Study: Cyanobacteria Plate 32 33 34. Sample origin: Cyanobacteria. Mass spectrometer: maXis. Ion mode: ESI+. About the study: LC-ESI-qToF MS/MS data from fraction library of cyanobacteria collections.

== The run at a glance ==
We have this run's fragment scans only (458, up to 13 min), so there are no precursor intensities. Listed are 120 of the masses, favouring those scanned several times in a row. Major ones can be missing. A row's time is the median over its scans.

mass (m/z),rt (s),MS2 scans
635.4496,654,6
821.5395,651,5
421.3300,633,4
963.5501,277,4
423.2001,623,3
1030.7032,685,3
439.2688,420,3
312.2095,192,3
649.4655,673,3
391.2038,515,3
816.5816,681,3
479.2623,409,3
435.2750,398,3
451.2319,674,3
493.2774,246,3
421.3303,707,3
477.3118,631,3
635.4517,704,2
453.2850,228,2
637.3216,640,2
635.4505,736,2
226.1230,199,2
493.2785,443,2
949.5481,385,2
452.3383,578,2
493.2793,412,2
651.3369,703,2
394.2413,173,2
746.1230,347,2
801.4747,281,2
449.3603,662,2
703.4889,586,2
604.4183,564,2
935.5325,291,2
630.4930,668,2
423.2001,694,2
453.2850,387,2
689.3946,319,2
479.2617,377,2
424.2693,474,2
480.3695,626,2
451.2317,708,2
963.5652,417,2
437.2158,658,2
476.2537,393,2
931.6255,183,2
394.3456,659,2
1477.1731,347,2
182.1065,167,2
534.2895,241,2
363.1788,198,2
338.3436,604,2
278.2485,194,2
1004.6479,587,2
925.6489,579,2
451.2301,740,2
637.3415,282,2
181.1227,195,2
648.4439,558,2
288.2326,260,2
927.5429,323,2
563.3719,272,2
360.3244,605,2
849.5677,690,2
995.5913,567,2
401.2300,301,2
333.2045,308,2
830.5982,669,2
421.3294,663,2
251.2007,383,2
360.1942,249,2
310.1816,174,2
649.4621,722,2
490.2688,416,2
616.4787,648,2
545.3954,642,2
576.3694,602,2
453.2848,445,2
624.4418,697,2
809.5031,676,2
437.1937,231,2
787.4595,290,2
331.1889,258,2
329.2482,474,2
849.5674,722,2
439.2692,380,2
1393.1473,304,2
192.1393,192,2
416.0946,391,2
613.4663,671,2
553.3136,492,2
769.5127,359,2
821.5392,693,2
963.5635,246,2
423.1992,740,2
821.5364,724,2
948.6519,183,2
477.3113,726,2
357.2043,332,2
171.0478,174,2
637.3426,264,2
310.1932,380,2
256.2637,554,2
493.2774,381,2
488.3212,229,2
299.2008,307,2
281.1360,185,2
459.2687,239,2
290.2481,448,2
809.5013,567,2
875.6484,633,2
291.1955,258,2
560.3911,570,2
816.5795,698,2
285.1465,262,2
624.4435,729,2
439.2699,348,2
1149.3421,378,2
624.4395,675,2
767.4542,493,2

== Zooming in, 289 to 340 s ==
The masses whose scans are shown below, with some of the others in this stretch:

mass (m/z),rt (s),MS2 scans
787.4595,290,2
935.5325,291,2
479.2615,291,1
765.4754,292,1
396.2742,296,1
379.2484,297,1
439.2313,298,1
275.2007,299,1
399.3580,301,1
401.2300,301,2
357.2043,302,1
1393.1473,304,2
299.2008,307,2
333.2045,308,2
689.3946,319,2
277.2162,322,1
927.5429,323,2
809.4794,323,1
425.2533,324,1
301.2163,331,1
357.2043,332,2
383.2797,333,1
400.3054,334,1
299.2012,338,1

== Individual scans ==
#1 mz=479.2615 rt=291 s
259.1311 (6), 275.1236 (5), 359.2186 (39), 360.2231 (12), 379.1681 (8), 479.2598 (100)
Ion formula probably C24H40NaO8+. Estimated probability 0.81.
Peaks: 275.1236 = C14H20NaO4+; 359.2186 = C20H32NaO4+; 479.2598 = precursor

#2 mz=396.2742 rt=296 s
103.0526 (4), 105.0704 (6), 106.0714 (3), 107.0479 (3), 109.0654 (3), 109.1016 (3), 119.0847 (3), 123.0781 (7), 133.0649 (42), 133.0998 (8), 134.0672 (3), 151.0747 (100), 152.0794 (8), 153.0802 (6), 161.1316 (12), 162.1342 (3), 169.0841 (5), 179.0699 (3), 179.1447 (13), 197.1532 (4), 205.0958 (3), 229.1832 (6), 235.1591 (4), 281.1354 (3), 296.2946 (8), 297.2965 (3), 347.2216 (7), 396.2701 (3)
Likely formula C22H34O5 ([M+NH4]+, ion C22H38NO5+). Estimated probability 0.87.
Peaks: 105.0704 = C8H9+; 133.0649 = C9H9O+; 151.0747 = C9H11O2+; 161.1316 = C12H17+; 197.1532 = C12H21O2+; 296.2946 = C19H38NO+ loss of C3O4; 347.2216 = C21H31O4+; 396.2701 = precursor

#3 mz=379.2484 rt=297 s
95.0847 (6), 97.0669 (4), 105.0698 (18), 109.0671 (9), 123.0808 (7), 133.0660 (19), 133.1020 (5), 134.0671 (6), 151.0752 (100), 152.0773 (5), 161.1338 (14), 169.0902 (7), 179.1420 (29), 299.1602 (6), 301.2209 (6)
Elutes with scan 2, and the two masses fit one molecule, C22H34O5, as [M+NH4]+ there and [M+H]+ here. The ion is then C22H35O5+.
Peaks: 95.0847 = C7H11+; 105.0698 = C8H9+; 123.0808 = C8H11O+; 133.1020 = C10H13+; 151.0752 = C9H11O2+; 179.1420 = C12H19O+

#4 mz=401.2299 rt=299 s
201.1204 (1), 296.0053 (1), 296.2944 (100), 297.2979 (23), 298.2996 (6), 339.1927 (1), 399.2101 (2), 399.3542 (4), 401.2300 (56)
The ion is C22H34NaO5+. This ion alone may not settle the call. Some main peaks are unassigned, so the spectrum may be mixed.

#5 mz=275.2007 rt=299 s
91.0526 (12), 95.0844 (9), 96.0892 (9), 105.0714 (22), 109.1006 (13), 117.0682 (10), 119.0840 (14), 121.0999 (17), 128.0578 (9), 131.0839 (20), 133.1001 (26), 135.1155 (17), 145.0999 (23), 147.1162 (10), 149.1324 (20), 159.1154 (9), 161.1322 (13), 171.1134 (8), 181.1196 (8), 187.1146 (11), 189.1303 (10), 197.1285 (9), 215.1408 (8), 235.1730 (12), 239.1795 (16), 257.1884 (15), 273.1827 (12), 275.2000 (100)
The ion is C18H27O2+. A better scan would help confirm this.

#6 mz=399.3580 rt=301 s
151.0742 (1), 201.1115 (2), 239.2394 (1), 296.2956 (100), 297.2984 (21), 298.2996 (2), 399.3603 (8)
[M+H]+ of C23H46N2O3; probably pendecamaine, CCCCCCCCCCCCCCCC(=O)NCCC[N+](C)(C)CC(=O)[O-] or a near isomer. Estimated probability 0.80. Class: Carboxylic acids and derivatives.
Peaks: 296.2956 = C19H38NO+; 399.3603 = precursor

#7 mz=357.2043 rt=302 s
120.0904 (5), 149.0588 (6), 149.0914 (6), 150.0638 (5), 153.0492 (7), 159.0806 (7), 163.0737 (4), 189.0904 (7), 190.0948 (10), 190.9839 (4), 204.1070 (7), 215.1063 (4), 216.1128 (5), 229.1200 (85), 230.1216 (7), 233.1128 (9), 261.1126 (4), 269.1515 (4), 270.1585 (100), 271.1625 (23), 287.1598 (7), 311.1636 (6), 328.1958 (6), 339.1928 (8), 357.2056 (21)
Tentative formulas, best first: C18H25N6O2+, score 0.10. Low-mass fragments fit 149.0914 C5H13N2O3+.

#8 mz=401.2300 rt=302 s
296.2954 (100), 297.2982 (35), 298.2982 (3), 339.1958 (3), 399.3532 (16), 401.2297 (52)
Ion formula probably C22H34NaO5+. A better scan would help confirm this. Some main peaks are unassigned, so the spectrum may be mixed.

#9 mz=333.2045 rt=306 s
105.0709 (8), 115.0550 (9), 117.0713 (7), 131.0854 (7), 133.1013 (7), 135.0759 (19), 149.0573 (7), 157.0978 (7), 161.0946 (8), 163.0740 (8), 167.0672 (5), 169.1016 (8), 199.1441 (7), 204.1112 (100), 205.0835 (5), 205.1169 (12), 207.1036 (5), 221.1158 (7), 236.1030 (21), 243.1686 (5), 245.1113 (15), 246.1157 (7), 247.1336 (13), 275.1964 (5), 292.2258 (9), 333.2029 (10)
Likely formula C18H30O4 ([M+Na]+, ion C18H30NaO4+). A better scan would help confirm this. Estimated probability 0.72.
Peaks: 105.0709 = C8H9+; 115.0550 = C9H7+; 131.0854 = C10H11+; 133.1013 = C10H13+; 149.0573 = C7H10NaO2+; 161.0946 = C9H14NaO+; 167.0672 = C7H12NaO3+; 169.1016 = C13H13+; 205.0835 = C10H14NaO3+; 275.1964 = C16H28NaO2+ loss of C2H2O2; 333.2029 = precursor

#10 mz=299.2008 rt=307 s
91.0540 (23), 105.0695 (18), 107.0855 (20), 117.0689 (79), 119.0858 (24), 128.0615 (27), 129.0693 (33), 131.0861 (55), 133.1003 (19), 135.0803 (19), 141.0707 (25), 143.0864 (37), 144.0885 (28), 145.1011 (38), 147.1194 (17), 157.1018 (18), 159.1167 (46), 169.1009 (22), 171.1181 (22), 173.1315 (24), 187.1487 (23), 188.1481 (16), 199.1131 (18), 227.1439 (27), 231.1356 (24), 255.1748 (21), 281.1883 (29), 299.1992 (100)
The ion is C20H27O2+. Estimated probability 1.00.
Peaks: 91.0540 = C7H7+; 105.0695 = C8H9+; 107.0855 = C8H11+; 117.0689 = C9H9+; 119.0858 = C9H11+; 128.0615 = C10H8+•; 129.0693 = C10H9+; 131.0861 = C10H11+; 133.1003 = C10H13+; 135.0803 = C9H11O+; 141.0707 = C11H9+; 143.0864 = C11H11+; 145.1011 = C11H13+; 157.1018 = C12H13+; 159.1167 = C12H15+; 169.1009 = C13H13+; 173.1315 = C13H17+; 187.1487 = C14H19+; 227.1439 = C16H19O+ loss of C4H8O; 255.1748 = C18H23O+ loss of C2H4O; 281.1883 = C20H25O+ loss of H2O; 299.1992 = precursor

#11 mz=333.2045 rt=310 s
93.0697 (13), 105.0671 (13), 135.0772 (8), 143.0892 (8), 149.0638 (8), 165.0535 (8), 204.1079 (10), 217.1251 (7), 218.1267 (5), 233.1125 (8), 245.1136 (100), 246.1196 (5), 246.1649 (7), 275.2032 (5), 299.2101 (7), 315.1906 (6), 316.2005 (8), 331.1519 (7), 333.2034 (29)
Likely formula C18H30O4 ([M+Na]+, ion C18H30NaO4+). A better scan would help confirm this. Estimated probability 0.72.
Peaks: 93.0697 = C7H9+; 135.0772 = C7H12NaO+; 165.0535 = C9H9O3+; 245.1136 = C13H18NaO3+ loss of C5H12O; 333.2034 = precursor

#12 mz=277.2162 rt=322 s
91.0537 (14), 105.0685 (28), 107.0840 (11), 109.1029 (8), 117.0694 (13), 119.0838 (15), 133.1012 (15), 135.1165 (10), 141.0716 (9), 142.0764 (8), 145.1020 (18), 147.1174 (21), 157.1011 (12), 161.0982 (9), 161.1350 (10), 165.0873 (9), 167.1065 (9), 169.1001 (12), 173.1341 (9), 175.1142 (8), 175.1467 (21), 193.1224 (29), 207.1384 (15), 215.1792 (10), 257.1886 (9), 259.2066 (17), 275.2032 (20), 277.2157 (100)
The ion is C18H29O2+.

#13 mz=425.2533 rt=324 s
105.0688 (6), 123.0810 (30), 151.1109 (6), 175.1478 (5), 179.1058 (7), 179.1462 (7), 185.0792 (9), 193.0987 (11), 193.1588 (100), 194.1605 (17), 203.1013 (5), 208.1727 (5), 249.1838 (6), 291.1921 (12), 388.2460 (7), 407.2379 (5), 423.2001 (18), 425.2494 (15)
Ion formula probably C23H37O7+. Estimated probability 0.64.
Peaks: 105.0688 = C8H9+; 123.0810 = C8H11O+; 151.1109 = C10H15O+; 175.1478 = C13H19+; 179.1058 = C11H15O2+; 193.1588 = C13H21O+; 249.1838 = C16H25O2+; 425.2494 = precursor

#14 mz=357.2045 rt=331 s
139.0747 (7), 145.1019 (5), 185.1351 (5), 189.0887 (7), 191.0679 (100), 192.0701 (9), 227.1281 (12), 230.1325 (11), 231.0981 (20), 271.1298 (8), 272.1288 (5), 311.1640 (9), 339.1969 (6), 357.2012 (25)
Likely formula C20H30O4 ([M+Na]+, ion C20H30NaO4+). Estimated probability 0.80.
Peaks: 139.0747 = C8H11O2+; 145.1019 = C11H13+; 189.0887 = C10H14NaO2+; 191.0679 = C9H12NaO3+; 227.1281 = C12H19O4+; 231.0981 = C12H16NaO3+; 271.1298 = C15H20NaO3+ loss of C5H10O; 357.2012 = precursor

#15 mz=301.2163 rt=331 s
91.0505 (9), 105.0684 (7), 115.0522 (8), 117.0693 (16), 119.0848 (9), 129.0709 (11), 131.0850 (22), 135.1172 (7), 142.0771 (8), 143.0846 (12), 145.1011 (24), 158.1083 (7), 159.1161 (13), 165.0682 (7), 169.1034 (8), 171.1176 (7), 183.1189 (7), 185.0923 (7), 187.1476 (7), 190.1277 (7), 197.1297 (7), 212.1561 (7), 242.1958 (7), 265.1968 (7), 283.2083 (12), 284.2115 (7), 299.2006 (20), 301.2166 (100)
The ion is C20H29O2+. Estimated probability 1.00.
Peaks: 117.0693 = C9H9+; 119.0848 = C9H11+; 129.0709 = C10H9+; 131.0850 = C10H11+; 135.1172 = C10H15+; 142.0771 = C11H10+•; 143.0846 = C11H11+; 145.1011 = C11H13+; 158.1083 = C12H14+•; 159.1161 = C12H15+; 171.1176 = C13H15+; 187.1476 = C14H19+; 212.1561 = C16H20+•; 284.2115 = C20H28O+•; 301.2166 = precursor

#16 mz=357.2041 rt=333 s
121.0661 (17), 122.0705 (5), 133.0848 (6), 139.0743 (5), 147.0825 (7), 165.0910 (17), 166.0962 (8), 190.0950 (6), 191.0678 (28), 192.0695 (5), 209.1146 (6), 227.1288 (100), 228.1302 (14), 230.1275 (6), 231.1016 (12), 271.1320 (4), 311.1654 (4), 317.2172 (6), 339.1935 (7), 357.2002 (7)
Likely formula C20H30O4 ([M+Na]+, ion C20H30NaO4+). A better scan would help confirm this. Estimated probability 0.76.
Peaks: 139.0743 = C8H11O2+; 165.0910 = C10H13O2+; 191.0678 = C9H12NaO3+; 209.1146 = C10H18NaO3+; 227.1288 = C12H19O4+; 231.1016 = C14H15O3+; 339.1935 = C20H28NaO3+ loss of H2O; 357.2002 = precursor

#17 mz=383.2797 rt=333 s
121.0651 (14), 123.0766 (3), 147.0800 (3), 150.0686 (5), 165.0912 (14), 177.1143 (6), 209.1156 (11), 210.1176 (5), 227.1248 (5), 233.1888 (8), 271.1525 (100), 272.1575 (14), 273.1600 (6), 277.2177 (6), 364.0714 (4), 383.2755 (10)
[M+H]+ of C22H38O5; best candidate, uncertain: Triton X-45(n=4), CC(C)(C)CC(C)(C)c1ccc(OCCOCCOCCOCCO)cc1. Estimated probability 0.69. Class: Benzene and substituted derivatives.
Peaks: 121.0651 = C8H9O+; 165.0912 = C10H13O2+; 233.1888 = C16H25O+; 271.1525 = C14H23O5+; 277.2177 = C18H29O2+; 383.2755 = precursor
Chance of each structure for C22H38O5 [M+H]+: Triton X-45(n=4), CC(C)(C)CC(C)(C)c1ccc(OCCOCCOCCOCCO)cc1: 69%; CCCCCC(C)(C)c1ccc(OCCOCCOCCOCCO)cc1: 4%; not listed: 27%

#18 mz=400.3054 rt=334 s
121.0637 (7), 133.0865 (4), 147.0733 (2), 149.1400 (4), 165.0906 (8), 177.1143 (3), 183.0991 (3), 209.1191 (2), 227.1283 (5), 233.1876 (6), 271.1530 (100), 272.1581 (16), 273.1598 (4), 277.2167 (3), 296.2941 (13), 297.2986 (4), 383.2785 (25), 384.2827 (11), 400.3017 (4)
Comes out with scan 17, and together they fit one molecule, C22H38O5, as [M+H]+ there and [M+NH4]+ here. [M+NH4]+ of C22H38O5; best candidate, uncertain: Triton X-45(n=4), CC(C)(C)CC(C)(C)c1ccc(OCCOCCOCCOCCO)cc1. Estimated probability 0.66.
Peaks: 121.0637 = C8H9O+; 165.0906 = C10H13O2+; 227.1283 = C12H19O4+; 271.1530 = C14H23O5+; 296.2941 = C19H38NO+; 383.2785 = C22H39O5+ loss of NH3; 400.3017 = precursor
Chance of each structure for C22H38O5 [M+NH4]+: Triton X-45(n=4), CC(C)(C)CC(C)(C)c1ccc(OCCOCCOCCOCCO)cc1: 66%; CCCCCC(C)(C)c1ccc(OCCOCCOCCOCCO)cc1: 3%; not listed: 31%

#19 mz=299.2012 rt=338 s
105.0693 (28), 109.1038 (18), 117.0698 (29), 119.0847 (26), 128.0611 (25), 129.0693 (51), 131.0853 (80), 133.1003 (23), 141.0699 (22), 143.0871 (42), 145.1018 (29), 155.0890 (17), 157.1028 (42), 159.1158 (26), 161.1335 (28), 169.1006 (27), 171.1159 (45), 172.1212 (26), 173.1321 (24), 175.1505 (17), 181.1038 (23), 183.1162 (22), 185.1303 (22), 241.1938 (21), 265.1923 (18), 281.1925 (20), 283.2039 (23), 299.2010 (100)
The ion is C20H27O2+. Estimated probability 1.00.
Peaks: 105.0693 = C8H9+; 117.0698 = C9H9+; 119.0847 = C9H11+; 128.0611 = C10H8+•; 129.0693 = C10H9+; 131.0853 = C10H11+; 133.1003 = C10H13+; 141.0699 = C11H9+; 145.1018 = C11H13+; 159.1158 = C12H15+; 161.1335 = C12H17+; 169.1006 = C13H13+; 171.1159 = C13H15+; 173.1321 = C13H17+; 183.1162 = C14H15+; 241.1938 = C18H25+ loss of C2H2O2; 299.2010 = precursor

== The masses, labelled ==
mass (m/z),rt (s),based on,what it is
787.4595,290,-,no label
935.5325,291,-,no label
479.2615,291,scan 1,tentatively C24H40NaO8+
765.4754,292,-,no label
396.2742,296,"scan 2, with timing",probably [M+NH4]+ of the molecule that gives 379.2484 (C22H34O5)
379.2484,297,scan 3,probably C22H34O5 [M+H]+
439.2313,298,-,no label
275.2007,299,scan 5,probably C18H27O2+
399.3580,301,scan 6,"likely pendecamaine or an isomer, C23H46N2O3 [M+H]+, usually a lab contaminant"
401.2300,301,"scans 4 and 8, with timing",probably [M+Na]+ of the molecule that gives 379.2484 (C22H34O5)
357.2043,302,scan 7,no label
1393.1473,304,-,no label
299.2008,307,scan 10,C20H27O2+
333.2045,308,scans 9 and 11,probably C18H30O4 [M+Na]+
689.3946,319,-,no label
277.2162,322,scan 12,probably C18H29O2+
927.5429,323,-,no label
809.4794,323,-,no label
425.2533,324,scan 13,tentatively C23H37O7+
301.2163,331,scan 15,C20H29O2+
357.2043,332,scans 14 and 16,probably C20H30O4 [M+Na]+
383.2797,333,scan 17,"tentatively Triton X-45(n=4), C22H38O5 [M+H]+, usually a lab contaminant"
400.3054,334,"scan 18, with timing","probably [M+NH4]+ of the molecule that gives 383.2797 (tentatively Triton X-45(n=4)), usually a lab contaminant"
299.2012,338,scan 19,C20H27O2+

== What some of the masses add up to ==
- At 297 s, 3 masses probably come from one molecule, C22H34O5: 379.2484 [M+H]+, 401.2300 [M+Na]+ and 396.2742 [M+NH4]+.
- At 333 s, 2 masses probably come from one molecule, tentatively Triton X-45(n=4) (C22H38O5), usually a lab contaminant: 383.2797 [M+H]+ and 400.3054 [M+NH4]+.